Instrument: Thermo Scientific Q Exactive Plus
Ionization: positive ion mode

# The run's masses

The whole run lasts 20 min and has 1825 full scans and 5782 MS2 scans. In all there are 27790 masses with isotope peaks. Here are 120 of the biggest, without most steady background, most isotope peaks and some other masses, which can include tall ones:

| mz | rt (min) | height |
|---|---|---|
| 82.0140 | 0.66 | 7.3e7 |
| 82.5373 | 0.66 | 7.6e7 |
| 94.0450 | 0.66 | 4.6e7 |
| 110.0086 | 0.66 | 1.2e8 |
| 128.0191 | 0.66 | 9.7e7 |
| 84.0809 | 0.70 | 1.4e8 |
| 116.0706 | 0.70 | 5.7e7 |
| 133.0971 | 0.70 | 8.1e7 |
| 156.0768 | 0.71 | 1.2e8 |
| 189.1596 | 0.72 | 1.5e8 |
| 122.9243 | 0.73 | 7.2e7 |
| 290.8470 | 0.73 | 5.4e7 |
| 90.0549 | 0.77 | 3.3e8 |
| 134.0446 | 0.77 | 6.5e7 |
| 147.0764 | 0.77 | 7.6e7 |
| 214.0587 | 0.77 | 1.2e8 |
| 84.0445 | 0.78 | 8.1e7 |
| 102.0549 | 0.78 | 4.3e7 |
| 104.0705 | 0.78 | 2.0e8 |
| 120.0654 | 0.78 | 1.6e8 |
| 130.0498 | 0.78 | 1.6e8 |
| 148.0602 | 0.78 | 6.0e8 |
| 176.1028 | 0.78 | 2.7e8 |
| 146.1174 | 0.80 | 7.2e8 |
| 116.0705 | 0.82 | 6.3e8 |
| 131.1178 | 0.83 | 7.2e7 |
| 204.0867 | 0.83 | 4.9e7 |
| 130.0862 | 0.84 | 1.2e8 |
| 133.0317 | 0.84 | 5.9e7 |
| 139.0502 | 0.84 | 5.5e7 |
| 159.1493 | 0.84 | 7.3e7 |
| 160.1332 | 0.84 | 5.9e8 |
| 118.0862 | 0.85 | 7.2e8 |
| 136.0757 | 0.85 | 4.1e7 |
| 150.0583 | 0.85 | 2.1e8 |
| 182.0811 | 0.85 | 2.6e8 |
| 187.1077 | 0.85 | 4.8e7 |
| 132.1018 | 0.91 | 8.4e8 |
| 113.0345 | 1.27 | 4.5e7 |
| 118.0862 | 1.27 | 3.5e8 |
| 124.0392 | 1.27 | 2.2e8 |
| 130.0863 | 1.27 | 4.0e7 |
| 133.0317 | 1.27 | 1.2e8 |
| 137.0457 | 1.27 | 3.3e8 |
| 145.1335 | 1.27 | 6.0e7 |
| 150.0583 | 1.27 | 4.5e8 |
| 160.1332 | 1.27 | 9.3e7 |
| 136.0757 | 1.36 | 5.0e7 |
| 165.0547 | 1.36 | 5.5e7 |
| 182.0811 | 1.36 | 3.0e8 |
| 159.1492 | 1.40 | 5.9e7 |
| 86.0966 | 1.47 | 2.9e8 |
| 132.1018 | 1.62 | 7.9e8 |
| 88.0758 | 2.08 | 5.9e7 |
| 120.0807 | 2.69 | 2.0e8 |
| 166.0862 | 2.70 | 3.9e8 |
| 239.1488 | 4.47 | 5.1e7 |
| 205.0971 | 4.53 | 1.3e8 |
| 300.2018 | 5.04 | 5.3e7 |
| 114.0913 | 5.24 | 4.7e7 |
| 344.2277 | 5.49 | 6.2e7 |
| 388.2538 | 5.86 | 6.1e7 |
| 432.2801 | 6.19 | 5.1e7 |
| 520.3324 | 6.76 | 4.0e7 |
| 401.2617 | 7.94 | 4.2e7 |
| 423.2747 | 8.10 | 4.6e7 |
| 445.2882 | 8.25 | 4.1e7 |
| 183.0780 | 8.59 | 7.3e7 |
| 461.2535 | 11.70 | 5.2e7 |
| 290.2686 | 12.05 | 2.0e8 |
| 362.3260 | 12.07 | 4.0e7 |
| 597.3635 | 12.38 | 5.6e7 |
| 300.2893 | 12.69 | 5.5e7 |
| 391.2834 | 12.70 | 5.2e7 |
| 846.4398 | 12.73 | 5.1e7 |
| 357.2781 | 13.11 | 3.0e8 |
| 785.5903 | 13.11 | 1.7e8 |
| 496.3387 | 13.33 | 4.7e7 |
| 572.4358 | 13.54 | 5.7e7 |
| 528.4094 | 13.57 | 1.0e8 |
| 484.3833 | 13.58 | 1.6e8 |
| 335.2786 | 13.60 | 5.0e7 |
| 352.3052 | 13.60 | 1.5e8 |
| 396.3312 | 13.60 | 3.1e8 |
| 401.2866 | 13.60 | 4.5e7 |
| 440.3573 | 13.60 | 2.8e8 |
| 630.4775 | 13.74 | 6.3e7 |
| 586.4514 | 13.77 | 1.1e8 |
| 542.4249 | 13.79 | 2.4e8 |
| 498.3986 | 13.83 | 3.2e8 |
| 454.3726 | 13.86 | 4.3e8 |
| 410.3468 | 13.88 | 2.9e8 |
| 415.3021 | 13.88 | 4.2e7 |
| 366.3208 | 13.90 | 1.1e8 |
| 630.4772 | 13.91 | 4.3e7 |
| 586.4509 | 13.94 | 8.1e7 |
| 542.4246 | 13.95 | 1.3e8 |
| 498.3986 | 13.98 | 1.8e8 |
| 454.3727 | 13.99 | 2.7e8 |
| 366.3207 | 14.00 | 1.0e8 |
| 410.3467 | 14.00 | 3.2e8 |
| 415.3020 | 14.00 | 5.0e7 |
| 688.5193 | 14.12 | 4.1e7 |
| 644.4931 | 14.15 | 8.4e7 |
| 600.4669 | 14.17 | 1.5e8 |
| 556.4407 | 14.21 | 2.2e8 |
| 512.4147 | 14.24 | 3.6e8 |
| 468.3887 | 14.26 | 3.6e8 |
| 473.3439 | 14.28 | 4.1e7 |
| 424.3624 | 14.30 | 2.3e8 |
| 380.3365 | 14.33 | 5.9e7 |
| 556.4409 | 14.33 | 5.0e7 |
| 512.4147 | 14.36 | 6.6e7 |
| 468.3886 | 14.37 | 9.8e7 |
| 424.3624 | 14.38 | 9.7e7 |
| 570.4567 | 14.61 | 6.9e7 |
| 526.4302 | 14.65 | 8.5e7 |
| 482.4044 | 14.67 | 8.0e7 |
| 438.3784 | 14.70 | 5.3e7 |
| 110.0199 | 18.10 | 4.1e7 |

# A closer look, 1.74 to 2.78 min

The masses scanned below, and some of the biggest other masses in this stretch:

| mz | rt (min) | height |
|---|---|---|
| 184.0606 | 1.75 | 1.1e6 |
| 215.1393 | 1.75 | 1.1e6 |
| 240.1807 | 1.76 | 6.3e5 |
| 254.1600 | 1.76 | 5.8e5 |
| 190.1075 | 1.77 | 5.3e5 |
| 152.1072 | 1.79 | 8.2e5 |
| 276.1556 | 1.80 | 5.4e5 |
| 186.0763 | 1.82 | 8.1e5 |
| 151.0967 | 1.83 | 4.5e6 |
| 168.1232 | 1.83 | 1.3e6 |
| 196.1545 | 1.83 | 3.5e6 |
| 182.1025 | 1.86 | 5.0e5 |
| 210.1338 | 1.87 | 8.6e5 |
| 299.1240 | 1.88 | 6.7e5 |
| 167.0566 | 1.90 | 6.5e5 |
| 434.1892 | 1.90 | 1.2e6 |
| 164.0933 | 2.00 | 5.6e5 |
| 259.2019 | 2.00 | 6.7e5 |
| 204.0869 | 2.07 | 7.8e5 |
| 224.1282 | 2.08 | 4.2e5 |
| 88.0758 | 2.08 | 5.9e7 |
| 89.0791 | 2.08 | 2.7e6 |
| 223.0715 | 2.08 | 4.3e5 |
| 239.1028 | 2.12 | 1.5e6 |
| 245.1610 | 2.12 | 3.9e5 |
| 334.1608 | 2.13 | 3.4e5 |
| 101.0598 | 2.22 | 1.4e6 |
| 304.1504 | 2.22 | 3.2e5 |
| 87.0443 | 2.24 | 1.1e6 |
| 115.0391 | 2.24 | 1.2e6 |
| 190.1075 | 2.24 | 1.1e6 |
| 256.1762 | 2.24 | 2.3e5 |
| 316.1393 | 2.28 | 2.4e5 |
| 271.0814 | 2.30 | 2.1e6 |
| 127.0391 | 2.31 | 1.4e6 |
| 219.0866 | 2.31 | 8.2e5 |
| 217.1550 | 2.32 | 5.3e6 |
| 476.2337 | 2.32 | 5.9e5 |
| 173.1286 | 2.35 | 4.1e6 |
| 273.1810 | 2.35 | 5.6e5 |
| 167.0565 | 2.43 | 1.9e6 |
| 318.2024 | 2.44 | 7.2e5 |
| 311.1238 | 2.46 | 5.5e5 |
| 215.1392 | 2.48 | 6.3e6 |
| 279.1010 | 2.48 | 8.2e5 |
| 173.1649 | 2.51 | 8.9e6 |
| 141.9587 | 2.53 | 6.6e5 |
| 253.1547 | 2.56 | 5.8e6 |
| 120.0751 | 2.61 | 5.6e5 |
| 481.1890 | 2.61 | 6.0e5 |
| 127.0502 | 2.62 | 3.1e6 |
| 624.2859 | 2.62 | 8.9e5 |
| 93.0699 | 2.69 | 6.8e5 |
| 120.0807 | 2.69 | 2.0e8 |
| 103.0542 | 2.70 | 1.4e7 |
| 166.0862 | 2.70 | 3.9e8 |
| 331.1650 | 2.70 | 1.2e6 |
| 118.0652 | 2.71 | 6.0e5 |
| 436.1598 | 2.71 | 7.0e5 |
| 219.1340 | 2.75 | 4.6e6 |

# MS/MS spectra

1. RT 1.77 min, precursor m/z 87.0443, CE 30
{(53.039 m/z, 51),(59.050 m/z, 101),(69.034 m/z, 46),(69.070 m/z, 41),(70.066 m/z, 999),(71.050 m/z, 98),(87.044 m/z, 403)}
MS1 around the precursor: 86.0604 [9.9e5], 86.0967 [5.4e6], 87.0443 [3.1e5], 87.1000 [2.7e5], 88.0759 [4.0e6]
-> Small ions: 71.050 C4H7O+, 59.050 C3H7O+, 53.039 C4H5+. No confident formula. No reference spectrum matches. The spectrum may be mixed.

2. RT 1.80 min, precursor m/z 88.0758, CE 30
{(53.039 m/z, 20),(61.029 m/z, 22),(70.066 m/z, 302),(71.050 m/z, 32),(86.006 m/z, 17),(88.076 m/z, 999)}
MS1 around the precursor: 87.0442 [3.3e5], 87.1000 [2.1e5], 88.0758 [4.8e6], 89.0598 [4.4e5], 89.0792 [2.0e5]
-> Likely formula C4H9NO ([M+H]+, ion C4H10NO+). Confidence 0.94.
Fragment ions:
53.039 = C4H5+
70.066 = C4H8N+
71.050 = C4H7O+
88.076 = C4H10NO+ precursor
Possible structures for C4H9NO [M+H]+ (probability):
0.13 3-iminobutan-2-ol, CC(=N)C(C)O
0.08 4-iminobutan-2-ol, CC(O)CC=N
0.05 4-iminobutan-1-ol, N=CCCCO
0.74 not listed

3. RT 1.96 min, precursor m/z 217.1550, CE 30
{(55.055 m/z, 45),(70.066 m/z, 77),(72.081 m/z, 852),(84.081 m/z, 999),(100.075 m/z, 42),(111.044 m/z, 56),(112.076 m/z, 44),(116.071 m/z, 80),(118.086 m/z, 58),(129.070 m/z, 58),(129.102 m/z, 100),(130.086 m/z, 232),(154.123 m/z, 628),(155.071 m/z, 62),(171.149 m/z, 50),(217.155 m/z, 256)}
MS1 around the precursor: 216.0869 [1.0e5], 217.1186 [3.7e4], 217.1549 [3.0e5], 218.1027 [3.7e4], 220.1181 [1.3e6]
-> Likely formula C10H20N2O3 ([M+H]+, ion C10H21N2O3+). Confidence 0.95. Likely class: Carboxylic acids and derivatives.
Fragment ions:
55.055 = C4H7+
70.066 = C4H8N+
72.081 = C4H10N+
84.081 = C5H10N+
100.075 = C5H10NO+
111.044 = C6H7O2+
112.076 = C6H10NO+
116.071 = C5H10NO2+
118.086 = C5H12NO2+
129.102 = C6H13N2O+
130.086 = C6H12NO2+
154.123 = C9H16NO+
171.149 = C9H19N2O+
217.155 = C10H21N2O3+ precursor

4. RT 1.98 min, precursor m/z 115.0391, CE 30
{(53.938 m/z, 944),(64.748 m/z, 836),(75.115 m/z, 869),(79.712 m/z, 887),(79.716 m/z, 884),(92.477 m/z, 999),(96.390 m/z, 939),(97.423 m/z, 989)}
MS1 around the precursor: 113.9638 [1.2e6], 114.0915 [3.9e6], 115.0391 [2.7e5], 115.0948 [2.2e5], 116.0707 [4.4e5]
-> Best ion formula, uncertain: C5H7O3+. Another ion of the same compound would help confirm this. Much of the strong signal is not assigned to this ion. The spectrum may be mixed.

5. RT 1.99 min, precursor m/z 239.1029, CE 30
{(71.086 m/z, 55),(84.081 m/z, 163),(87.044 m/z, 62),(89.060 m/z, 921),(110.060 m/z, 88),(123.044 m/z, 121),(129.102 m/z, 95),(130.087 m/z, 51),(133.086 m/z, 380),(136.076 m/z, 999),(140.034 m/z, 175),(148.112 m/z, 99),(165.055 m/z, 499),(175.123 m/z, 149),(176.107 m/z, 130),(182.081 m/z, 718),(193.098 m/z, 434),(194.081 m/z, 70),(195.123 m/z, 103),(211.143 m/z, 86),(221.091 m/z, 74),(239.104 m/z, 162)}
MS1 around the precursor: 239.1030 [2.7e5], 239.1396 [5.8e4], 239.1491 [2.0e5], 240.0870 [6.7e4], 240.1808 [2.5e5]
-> Likely Gly-Tyr, NCC(=O)NC(Cc1ccc(O)cc1)C(=O)O or a close isomer (C11H14N2O4, [M+H]+). Confidence 0.86. Likely class: Carboxylic acids and derivatives. The spectrum may be mixed.
Fragment ions:
71.086 = C5H11+
84.081 = C5H10N+
87.044 = C4H7O2+
89.060 = C4H9O2+
110.060 = C6H8NO+
123.044 = C7H7O2+
130.087 = C6H12NO2+
136.076 = C8H10NO+
140.034 = C6H6NO3+
148.112 = C10H14N+
165.055 = C9H9O3+
182.081 = C9H12NO3+
193.098 = C10H13N2O2+
194.081 = C10H12NO3+
221.091 = C11H13N2O3+
239.104 = C11H15N2O4+ precursor
Possible structures for C11H14N2O4 [M+H]+ (probability):
0.13 Gly-Tyr, NCC(=O)NC(Cc1ccc(O)cc1)C(=O)O
0.87 not listed

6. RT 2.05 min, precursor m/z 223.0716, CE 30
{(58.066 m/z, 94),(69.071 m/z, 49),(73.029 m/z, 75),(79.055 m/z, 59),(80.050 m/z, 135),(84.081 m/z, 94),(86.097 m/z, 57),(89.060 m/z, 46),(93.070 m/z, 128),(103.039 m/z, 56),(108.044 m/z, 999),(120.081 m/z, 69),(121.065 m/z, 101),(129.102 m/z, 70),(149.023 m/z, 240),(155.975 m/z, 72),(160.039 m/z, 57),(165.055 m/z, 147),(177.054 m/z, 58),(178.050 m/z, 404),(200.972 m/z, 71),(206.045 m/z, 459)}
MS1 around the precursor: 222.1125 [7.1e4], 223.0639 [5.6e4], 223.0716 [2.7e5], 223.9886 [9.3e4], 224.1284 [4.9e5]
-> Likely formula C10H10N2O4 ([M+H]+, ion C10H11N2O4+). Confidence 0.72. The spectrum may be mixed.
Fragment ions:
73.029 = C3H5O2+
79.055 = C6H7+
80.050 = C5H6N+
93.070 = C7H9+
103.039 = C4H7O3+
108.044 = C6H6NO+
120.081 = C8H10N+
121.065 = C8H9O+
149.023 = C8H5O3+
160.039 = C9H6NO2+
165.055 = C9H9O3+
178.050 = C9H8NO3+
206.045 = C10H8NO4+

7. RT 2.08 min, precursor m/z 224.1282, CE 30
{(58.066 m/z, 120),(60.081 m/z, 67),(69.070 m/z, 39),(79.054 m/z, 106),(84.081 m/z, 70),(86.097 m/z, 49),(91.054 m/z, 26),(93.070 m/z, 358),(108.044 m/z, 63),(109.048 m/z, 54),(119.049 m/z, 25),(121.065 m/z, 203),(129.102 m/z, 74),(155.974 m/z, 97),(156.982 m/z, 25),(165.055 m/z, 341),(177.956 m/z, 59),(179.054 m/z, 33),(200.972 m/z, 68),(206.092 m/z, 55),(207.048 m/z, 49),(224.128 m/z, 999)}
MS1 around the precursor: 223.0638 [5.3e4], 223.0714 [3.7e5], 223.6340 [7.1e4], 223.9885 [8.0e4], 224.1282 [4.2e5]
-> The ion is C12H18NO3+. Confidence 0.95.
Fragment ions:
58.066 = C3H8N+
60.081 = C3H10N+
69.070 = C5H9+
79.054 = C6H7+
84.081 = C5H10N+
86.097 = C5H12N+
91.054 = C7H7+
93.070 = C7H9+
108.044 = C6H6NO+
119.049 = C8H7O+
121.065 = C8H9O+
165.055 = C9H9O3+
224.128 = C12H18NO3+ precursor

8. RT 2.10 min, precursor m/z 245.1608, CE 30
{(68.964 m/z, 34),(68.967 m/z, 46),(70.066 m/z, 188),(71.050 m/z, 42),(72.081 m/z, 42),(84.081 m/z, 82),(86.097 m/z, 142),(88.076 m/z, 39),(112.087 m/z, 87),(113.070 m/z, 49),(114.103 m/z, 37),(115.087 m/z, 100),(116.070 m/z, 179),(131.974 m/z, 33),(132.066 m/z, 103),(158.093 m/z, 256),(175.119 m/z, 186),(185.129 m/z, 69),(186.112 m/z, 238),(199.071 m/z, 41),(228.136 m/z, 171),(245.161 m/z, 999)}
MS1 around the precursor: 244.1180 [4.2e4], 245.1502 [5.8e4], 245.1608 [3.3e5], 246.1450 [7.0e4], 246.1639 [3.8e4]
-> Tentative: C4:0 N-Acyl Arginine (C10H20N4O3, [M+H]+), CCCC(=O)NC(CCCN=C(N)N)C(=O)O, or a close isomer.
Fragment ions:
70.066 = C4H8N+
71.050 = C4H7O+
72.081 = C4H10N+
88.076 = C4H10NO+
112.087 = C5H10N3+
113.070 = C5H9N2O+
114.103 = C5H12N3+
115.087 = C5H11N2O+
116.070 = C5H10NO2+
158.093 = C6H12N3O2+
175.119 = C6H15N4O2+
185.129 = C9H17N2O2+
186.112 = C9H16NO3+
245.161 = C10H21N4O3+ precursor

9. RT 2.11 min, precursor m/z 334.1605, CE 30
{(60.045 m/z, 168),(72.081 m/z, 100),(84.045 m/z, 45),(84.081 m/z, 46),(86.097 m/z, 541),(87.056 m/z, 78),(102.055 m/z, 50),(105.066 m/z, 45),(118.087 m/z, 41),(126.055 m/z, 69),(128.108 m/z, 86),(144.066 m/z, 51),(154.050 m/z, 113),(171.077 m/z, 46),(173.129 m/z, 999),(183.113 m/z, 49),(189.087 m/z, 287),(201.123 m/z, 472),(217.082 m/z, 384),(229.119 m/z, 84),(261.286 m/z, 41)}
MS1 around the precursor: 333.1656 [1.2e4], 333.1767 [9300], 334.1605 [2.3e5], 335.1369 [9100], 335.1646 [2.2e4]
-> Likely formula C13H23N3O7 ([M+H]+, ion C13H24N3O7+). Confidence 0.97.
Fragment ions:
60.045 = C2H6NO+
72.081 = C4H10N+
84.045 = C4H6NO+
84.081 = C5H10N+
86.097 = C5H12N+
87.056 = C3H7N2O+
102.055 = C4H8NO2+
105.066 = C3H9N2O2+
118.087 = C5H12NO2+
126.055 = C6H8NO2+
128.108 = C7H14NO+
144.066 = C6H10NO3+
154.050 = C7H8NO3+
171.077 = C7H11N2O3+
173.129 = C8H17N2O2+
183.113 = C9H15N2O2+
189.087 = C7H13N2O4+
201.123 = C9H17N2O3+
217.082 = C8H13N2O5+

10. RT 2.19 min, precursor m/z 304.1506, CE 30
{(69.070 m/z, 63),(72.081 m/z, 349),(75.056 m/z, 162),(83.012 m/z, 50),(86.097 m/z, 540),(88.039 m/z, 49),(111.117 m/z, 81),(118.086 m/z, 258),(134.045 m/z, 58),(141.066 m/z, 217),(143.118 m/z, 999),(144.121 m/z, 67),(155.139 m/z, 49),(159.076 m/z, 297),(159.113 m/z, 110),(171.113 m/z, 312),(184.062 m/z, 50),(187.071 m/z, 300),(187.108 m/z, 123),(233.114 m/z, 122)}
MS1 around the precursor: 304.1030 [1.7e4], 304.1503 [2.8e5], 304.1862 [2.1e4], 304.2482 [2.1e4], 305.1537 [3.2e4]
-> Likely formula C12H21N3O6 ([M+H]+, ion C12H22N3O6+). Confidence 0.97.
Fragment ions:
69.070 = C5H9+
72.081 = C4H10N+
75.056 = C2H7N2O+
83.012 = C4H3O2+
86.097 = C5H12N+
88.039 = C3H6NO2+
111.117 = C8H15+
118.086 = C5H12NO2+
134.045 = C4H8NO4+
141.066 = C6H9N2O2+
143.118 = C7H15N2O+
159.076 = C6H11N2O3+
159.113 = C7H15N2O2+
171.113 = C8H15N2O2+
187.071 = C7H11N2O4+
187.108 = C8H15N2O3+
233.114 = C9H17N2O5+
Possible structures for C12H21N3O6 [M+H]+ (probability):
0.09 Gly-Ile-Asp, CCC(C)C(NC(=O)CN)C(=O)NC(CC(=O)O)C(=O)O
0.04 Gly-Leu-Asp, CC(C)CC(NC(=O)CN)C(=O)NC(CC(=O)O)C(=O)O
0.87 not listed

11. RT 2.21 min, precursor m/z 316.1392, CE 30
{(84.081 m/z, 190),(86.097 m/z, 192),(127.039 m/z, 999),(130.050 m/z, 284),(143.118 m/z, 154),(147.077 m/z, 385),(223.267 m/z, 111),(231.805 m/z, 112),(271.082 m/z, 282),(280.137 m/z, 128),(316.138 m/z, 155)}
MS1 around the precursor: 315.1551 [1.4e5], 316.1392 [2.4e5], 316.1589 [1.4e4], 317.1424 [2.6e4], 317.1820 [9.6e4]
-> Losses from the precursor: C2H7N to 271.082. Small ions: 147.077 C5H11N2O3+, 130.050 C5H8NO3+, 127.039 C6H7O3+, 86.097 C5H12N+, 84.081 C5H10N+. No confident formula. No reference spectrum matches.

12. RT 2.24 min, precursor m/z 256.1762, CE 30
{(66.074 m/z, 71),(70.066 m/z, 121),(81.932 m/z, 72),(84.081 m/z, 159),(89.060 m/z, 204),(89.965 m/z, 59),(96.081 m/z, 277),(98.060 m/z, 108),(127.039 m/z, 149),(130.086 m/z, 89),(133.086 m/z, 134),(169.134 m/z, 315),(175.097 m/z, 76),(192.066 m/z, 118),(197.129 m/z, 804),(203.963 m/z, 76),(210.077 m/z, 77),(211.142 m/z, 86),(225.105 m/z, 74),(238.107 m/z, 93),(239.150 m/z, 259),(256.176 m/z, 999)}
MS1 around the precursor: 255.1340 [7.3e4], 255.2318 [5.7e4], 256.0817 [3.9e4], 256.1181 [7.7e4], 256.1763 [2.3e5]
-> Likely formula C11H21N5O2 ([M+H]+, ion C11H22N5O2+). This scan alone may not settle the call. Confidence 0.88.
Fragment ions:
70.066 = C4H8N+
84.081 = C5H10N+
96.081 = C6H10N+
98.060 = C5H8NO+
130.086 = C6H12NO2+
169.134 = C9H17N2O+
197.129 = C10H17N2O2+
211.142 = C9H17N5O+•
239.150 = C11H19N4O2+
256.176 = C11H22N5O2+ precursor
Possible structures for C11H21N5O2 [M+H]+ (probability):
0.12 CC(C)C1NC(=O)C(CCCNC(=N)N)NC1=O (in silico)
0.03 CC1CC(C(N)=O)NC(=O)C1CCCN=C(N)N
0.03 CC1CC(NC(=O)CCCCN=C(N)N)C(=O)N1
0.82 not listed

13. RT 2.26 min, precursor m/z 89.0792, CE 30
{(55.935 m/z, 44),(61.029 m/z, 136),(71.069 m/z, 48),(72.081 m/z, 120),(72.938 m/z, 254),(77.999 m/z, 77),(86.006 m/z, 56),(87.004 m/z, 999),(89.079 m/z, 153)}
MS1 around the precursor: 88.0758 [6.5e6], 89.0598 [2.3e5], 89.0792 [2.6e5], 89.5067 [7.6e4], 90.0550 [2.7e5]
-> No confident formula. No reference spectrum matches. The spectrum may be mixed.

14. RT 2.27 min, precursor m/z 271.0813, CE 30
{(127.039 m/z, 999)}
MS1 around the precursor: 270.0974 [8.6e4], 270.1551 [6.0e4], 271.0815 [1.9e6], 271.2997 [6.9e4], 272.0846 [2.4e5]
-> Best ion formula, uncertain: C12H15O7+. This scan alone may not settle the call. Confidence 0.73.
Fragment ions:
127.039 = C6H7O3+

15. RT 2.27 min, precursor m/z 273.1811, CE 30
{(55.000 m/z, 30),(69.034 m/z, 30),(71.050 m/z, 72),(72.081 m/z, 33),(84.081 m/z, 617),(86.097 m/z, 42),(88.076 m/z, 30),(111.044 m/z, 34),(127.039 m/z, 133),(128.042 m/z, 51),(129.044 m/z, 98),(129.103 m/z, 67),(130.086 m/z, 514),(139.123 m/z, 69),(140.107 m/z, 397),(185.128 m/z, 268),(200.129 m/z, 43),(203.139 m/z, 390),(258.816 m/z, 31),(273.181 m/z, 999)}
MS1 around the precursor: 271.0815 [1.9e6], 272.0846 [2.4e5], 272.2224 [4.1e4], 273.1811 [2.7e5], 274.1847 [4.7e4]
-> Likely formula C13H24N2O4 ([M+H]+, ion C13H25N2O4+). Confidence 0.97. Likely class: Carboxylic acids and derivatives.
Fragment ions:
69.034 = C4H5O+
71.050 = C4H7O+
72.081 = C4H10N+
84.081 = C5H10N+
86.097 = C5H12N+
88.076 = C4H10NO+
111.044 = C6H7O2+
127.039 = C6H7O3+
129.044 = C8H5N2+
129.103 = C6H13N2O+
130.086 = C6H12NO2+
139.123 = C8H15N2+
140.107 = C8H14NO+
185.128 = C9H17N2O2+
203.139 = C9H19N2O3+
273.181 = C13H25N2O4+ precursor
Possible structures for C13H24N2O4 [M+H]+ (probability):
0.12 CCCC(=O)NC(CCCCNC(=O)CC)C(=O)O (in silico)
0.07 CCCC(=O)NCCCCC(NC(=O)CC)C(=O)O (in silico)
0.81 not listed

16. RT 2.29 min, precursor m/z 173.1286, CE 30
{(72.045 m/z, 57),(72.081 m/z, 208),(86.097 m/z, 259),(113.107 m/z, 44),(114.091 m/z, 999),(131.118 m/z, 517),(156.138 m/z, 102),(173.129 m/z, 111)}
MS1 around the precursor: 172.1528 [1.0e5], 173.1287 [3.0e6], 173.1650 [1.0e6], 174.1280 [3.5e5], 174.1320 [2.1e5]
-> Likely formula C8H16N2O2 ([M+H]+, ion C8H17N2O2+). Confidence 1.00. Likely class: Carboxylic acids and derivatives.
Fragment ions:
72.045 = C3H6NO+
72.081 = C4H10N+
86.097 = C5H12N+
113.107 = C6H13N2+
114.091 = C6H12NO+
131.118 = C6H15N2O+
173.129 = C8H17N2O2+ precursor

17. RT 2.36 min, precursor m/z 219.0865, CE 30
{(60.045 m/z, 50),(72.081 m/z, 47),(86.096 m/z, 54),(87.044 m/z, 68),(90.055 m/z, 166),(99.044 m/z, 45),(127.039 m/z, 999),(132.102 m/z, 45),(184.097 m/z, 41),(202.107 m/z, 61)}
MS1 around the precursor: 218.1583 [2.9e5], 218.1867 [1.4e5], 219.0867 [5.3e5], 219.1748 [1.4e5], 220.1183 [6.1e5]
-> Best ion formula, uncertain: C9H15O6+. Confidence 0.81.
Fragment ions:
87.044 = C4H7O2+
99.044 = C5H7O2+
127.039 = C6H7O3+

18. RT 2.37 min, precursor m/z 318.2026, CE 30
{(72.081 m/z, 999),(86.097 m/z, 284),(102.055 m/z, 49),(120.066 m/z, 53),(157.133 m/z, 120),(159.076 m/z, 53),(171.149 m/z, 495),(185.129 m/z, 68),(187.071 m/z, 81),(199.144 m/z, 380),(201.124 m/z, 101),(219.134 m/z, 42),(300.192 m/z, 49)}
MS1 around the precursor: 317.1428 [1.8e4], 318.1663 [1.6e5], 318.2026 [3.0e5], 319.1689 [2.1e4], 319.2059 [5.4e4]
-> Likely formula C14H27N3O5 ([M+H]+, ion C14H28N3O5+). Confidence 0.97.
Fragment ions:
72.081 = C4H10N+
86.097 = C5H12N+
102.055 = C4H8NO2+
120.066 = C4H10NO3+
157.133 = C8H17N2O+
159.076 = C6H11N2O3+
171.149 = C9H19N2O+
185.129 = C9H17N2O2+
187.071 = C7H11N2O4+
199.144 = C10H19N2O2+
201.124 = C9H17N2O3+
219.134 = C9H19N2O4+
300.192 = C14H26N3O4+

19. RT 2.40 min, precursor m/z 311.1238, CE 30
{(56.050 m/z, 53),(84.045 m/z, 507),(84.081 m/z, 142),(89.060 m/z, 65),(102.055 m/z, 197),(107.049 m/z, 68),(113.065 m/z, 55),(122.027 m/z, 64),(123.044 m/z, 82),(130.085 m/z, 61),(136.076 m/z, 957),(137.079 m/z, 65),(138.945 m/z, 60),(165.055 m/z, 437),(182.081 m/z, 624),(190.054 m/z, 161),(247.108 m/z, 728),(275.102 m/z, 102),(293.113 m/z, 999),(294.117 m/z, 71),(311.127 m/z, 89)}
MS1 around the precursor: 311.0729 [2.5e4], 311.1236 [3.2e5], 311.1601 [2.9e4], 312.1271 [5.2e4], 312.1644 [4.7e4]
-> Formula C14H18N2O6, ion [M+H]+. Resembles alpha-Glutamyl-Tyrosine (NC(CCC(=O)O)C(=O)NC(Cc1ccc(O)cc1)C(=O)O) but not peak for peak; possibly an isomer. (Organic acids and derivatives / Carboxylic acids and derivatives).
Fragment ions:
84.045 = C4H6NO+
102.055 = C4H8NO2+
136.076 = C8H10NO+
165.055 = C9H9O3+
182.081 = C9H12NO3+
247.108 = C13H15N2O3+
293.113 = C14H17N2O5+
311.127 = C14H19N2O6+ precursor

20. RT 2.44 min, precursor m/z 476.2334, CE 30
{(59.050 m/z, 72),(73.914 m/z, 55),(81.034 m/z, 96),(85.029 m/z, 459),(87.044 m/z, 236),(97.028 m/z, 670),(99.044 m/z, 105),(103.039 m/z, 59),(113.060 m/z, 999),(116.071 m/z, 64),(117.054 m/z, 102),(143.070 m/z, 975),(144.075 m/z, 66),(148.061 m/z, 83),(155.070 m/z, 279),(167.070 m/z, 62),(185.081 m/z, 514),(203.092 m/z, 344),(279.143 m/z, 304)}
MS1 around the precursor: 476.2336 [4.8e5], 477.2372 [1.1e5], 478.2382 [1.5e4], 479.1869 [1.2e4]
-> The ion is C18H38NO13+. Confidence 0.92.
Fragment ions:
59.050 = C3H7O+
81.034 = C5H5O+
85.029 = C4H5O2+
87.044 = C4H7O2+
97.028 = C5H5O2+
99.044 = C5H7O2+
103.039 = C4H7O3+
113.060 = C6H9O2+
117.054 = C5H9O3+
143.070 = C7H11O3+
155.070 = C8H11O3+
167.070 = C9H11O3+
185.081 = C9H13O4+
203.092 = C9H15O5+
279.143 = C12H23O7+

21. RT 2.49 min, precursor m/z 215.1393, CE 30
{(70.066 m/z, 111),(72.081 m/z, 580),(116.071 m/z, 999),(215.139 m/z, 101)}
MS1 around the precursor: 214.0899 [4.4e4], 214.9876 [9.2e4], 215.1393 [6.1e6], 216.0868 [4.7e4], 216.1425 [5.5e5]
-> Valylproline, C10H18N2O3, [M+H]+, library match (level 2). SMILES CC(C)C(N)C(=O)N1CCCC1C(=O)O. Class: Carboxylic acids and derivatives.
Fragment ions:
70.066 = C4H8N+ pyrrolinium (proline/pyrrolidine immonium)
72.081 = C4H10N+ valine immonium
116.071 = C5H10NO2+
215.139 = C10H19N2O3+ precursor

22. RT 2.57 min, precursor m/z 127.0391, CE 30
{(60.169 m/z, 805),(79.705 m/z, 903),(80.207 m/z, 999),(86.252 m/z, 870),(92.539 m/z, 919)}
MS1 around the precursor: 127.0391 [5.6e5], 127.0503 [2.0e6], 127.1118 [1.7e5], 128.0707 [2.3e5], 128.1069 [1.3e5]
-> Best ion formula, uncertain: C6H7O3+. This scan alone may not settle the call. Much of the strong signal is not assigned to this ion. The spectrum may be mixed.

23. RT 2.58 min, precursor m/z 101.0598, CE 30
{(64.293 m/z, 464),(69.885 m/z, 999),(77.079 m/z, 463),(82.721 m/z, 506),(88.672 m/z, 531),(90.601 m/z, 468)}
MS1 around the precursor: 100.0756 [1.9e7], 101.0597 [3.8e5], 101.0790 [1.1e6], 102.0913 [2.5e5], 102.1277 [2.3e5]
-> Best ion formula, uncertain: C5H9O2+. This scan alone may not settle the call. Much of the strong signal is not assigned to this ion. The spectrum may be mixed.

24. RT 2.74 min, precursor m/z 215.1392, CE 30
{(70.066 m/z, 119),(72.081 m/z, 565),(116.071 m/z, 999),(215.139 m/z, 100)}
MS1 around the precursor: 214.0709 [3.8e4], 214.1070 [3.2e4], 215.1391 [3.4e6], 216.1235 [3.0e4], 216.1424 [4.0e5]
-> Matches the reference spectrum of Valylproline. Formula C10H18N2O3, ion [M+H]+, structure CC(C)C(N)C(=O)N1CCCC1C(=O)O. Class: Organic acids and derivatives > Carboxylic acids and derivatives.
Fragment ions:
70.066 = C4H8N+ pyrrolinium (proline/pyrrolidine immonium)
72.081 = C4H10N+ valine immonium
116.071 = C5H10NO2+
215.139 = C10H19N2O3+ precursor

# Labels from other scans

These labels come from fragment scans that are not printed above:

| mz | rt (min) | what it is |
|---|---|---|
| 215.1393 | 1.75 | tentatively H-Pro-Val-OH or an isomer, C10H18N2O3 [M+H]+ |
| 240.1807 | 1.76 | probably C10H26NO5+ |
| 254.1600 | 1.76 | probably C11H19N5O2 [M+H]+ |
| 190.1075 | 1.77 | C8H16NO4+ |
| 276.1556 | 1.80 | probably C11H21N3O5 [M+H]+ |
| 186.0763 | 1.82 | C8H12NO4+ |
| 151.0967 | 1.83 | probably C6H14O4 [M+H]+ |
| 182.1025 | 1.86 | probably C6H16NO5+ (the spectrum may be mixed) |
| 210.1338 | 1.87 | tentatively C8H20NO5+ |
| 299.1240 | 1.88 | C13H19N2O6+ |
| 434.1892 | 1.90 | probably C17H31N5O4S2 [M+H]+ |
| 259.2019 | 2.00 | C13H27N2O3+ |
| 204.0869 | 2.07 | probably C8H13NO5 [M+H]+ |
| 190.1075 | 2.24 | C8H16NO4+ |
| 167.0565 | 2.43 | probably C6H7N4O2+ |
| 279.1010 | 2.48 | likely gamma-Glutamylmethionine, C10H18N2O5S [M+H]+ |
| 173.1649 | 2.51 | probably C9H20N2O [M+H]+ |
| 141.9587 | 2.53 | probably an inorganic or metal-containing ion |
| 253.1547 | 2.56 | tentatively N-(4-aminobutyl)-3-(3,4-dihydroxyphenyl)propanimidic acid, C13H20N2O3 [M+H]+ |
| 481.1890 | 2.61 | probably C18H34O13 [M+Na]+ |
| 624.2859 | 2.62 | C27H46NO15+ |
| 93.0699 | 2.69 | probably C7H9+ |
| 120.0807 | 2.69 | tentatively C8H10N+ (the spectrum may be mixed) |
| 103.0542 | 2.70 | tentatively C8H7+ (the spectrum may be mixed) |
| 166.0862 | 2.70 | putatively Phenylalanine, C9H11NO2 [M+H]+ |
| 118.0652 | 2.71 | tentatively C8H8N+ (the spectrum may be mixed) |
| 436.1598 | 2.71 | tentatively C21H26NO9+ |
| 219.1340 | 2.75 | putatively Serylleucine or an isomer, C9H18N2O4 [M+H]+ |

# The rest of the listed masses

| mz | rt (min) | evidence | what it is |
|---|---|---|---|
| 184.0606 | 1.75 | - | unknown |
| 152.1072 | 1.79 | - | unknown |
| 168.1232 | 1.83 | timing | probably [M+NH4]+ of the molecule that gives 151.0967 (C6H14O4) |
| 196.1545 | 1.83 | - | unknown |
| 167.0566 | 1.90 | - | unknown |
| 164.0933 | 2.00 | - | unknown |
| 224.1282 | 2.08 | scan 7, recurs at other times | C12H18NO3+ (perhaps background, or a peak's tail) |
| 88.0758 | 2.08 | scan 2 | probably C4H9NO [M+H]+ |
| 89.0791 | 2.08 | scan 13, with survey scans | probably an isotope peak of 88.0758 |
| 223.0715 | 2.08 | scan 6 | probably C10H10N2O4 [M+H]+ (the spectrum may be mixed) |
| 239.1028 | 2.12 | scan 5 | likely Gly-Tyr or an isomer, C11H14N2O4 [M+H]+ (the spectrum may be mixed) |
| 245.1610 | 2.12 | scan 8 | tentatively C4:0 N-Acyl Arginine or an isomer, C10H20N4O3 [M+H]+ |
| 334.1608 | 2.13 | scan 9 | probably C13H23N3O7 [M+H]+ |
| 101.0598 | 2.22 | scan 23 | tentatively C5H9O2+ (the spectrum may be mixed) |
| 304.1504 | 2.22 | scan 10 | probably C12H21N3O6 [M+H]+ |
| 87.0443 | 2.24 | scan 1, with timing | probably an in-source fragment of the molecule that gives 476.2337 (C18H38NO13+) |
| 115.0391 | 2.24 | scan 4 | tentatively C5H7O3+ (the spectrum may be mixed) |
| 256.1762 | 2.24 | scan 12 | probably C11H21N5O2 [M+H]+ |
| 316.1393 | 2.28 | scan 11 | unknown |
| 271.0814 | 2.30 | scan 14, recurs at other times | tentatively C12H15O7+ (perhaps background, or a peak's tail) |
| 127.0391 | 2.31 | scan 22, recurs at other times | tentatively C6H7O3+ (the spectrum may be mixed) (perhaps background, or a peak's tail) |
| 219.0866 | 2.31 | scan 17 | tentatively C9H15O6+ |
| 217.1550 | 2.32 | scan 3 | probably C10H20N2O3 [M+H]+ |
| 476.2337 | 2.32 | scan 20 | C18H38NO13+ |
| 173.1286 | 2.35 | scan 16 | probably C8H16N2O2 [M+H]+ |
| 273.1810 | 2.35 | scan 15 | probably C13H24N2O4 [M+H]+ |
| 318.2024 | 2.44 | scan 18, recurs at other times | probably C14H27N3O5 [M+H]+ (perhaps background, or a peak's tail) |
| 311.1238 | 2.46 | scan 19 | tentatively alpha-Glutamyl-Tyrosine or an isomer, C14H18N2O6 [M+H]+ |
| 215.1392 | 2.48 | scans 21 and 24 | putatively Valylproline, C10H18N2O3 [M+H]+ |
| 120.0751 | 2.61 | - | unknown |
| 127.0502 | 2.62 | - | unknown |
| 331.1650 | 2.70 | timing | probably [2M+H]+ of the molecule that gives 166.0862 (putatively Phenylalanine) |

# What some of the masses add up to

- At 1.83 min, 2 masses probably come from one molecule, C6H14O4: 151.0967 [M+H]+ and 168.1232 [M+NH4]+.
- At 2.70 min, 2 masses probably come from one molecule, putatively Phenylalanine (C9H11NO2): 166.0862 [M+H]+ and 331.1650 [2M+H]+.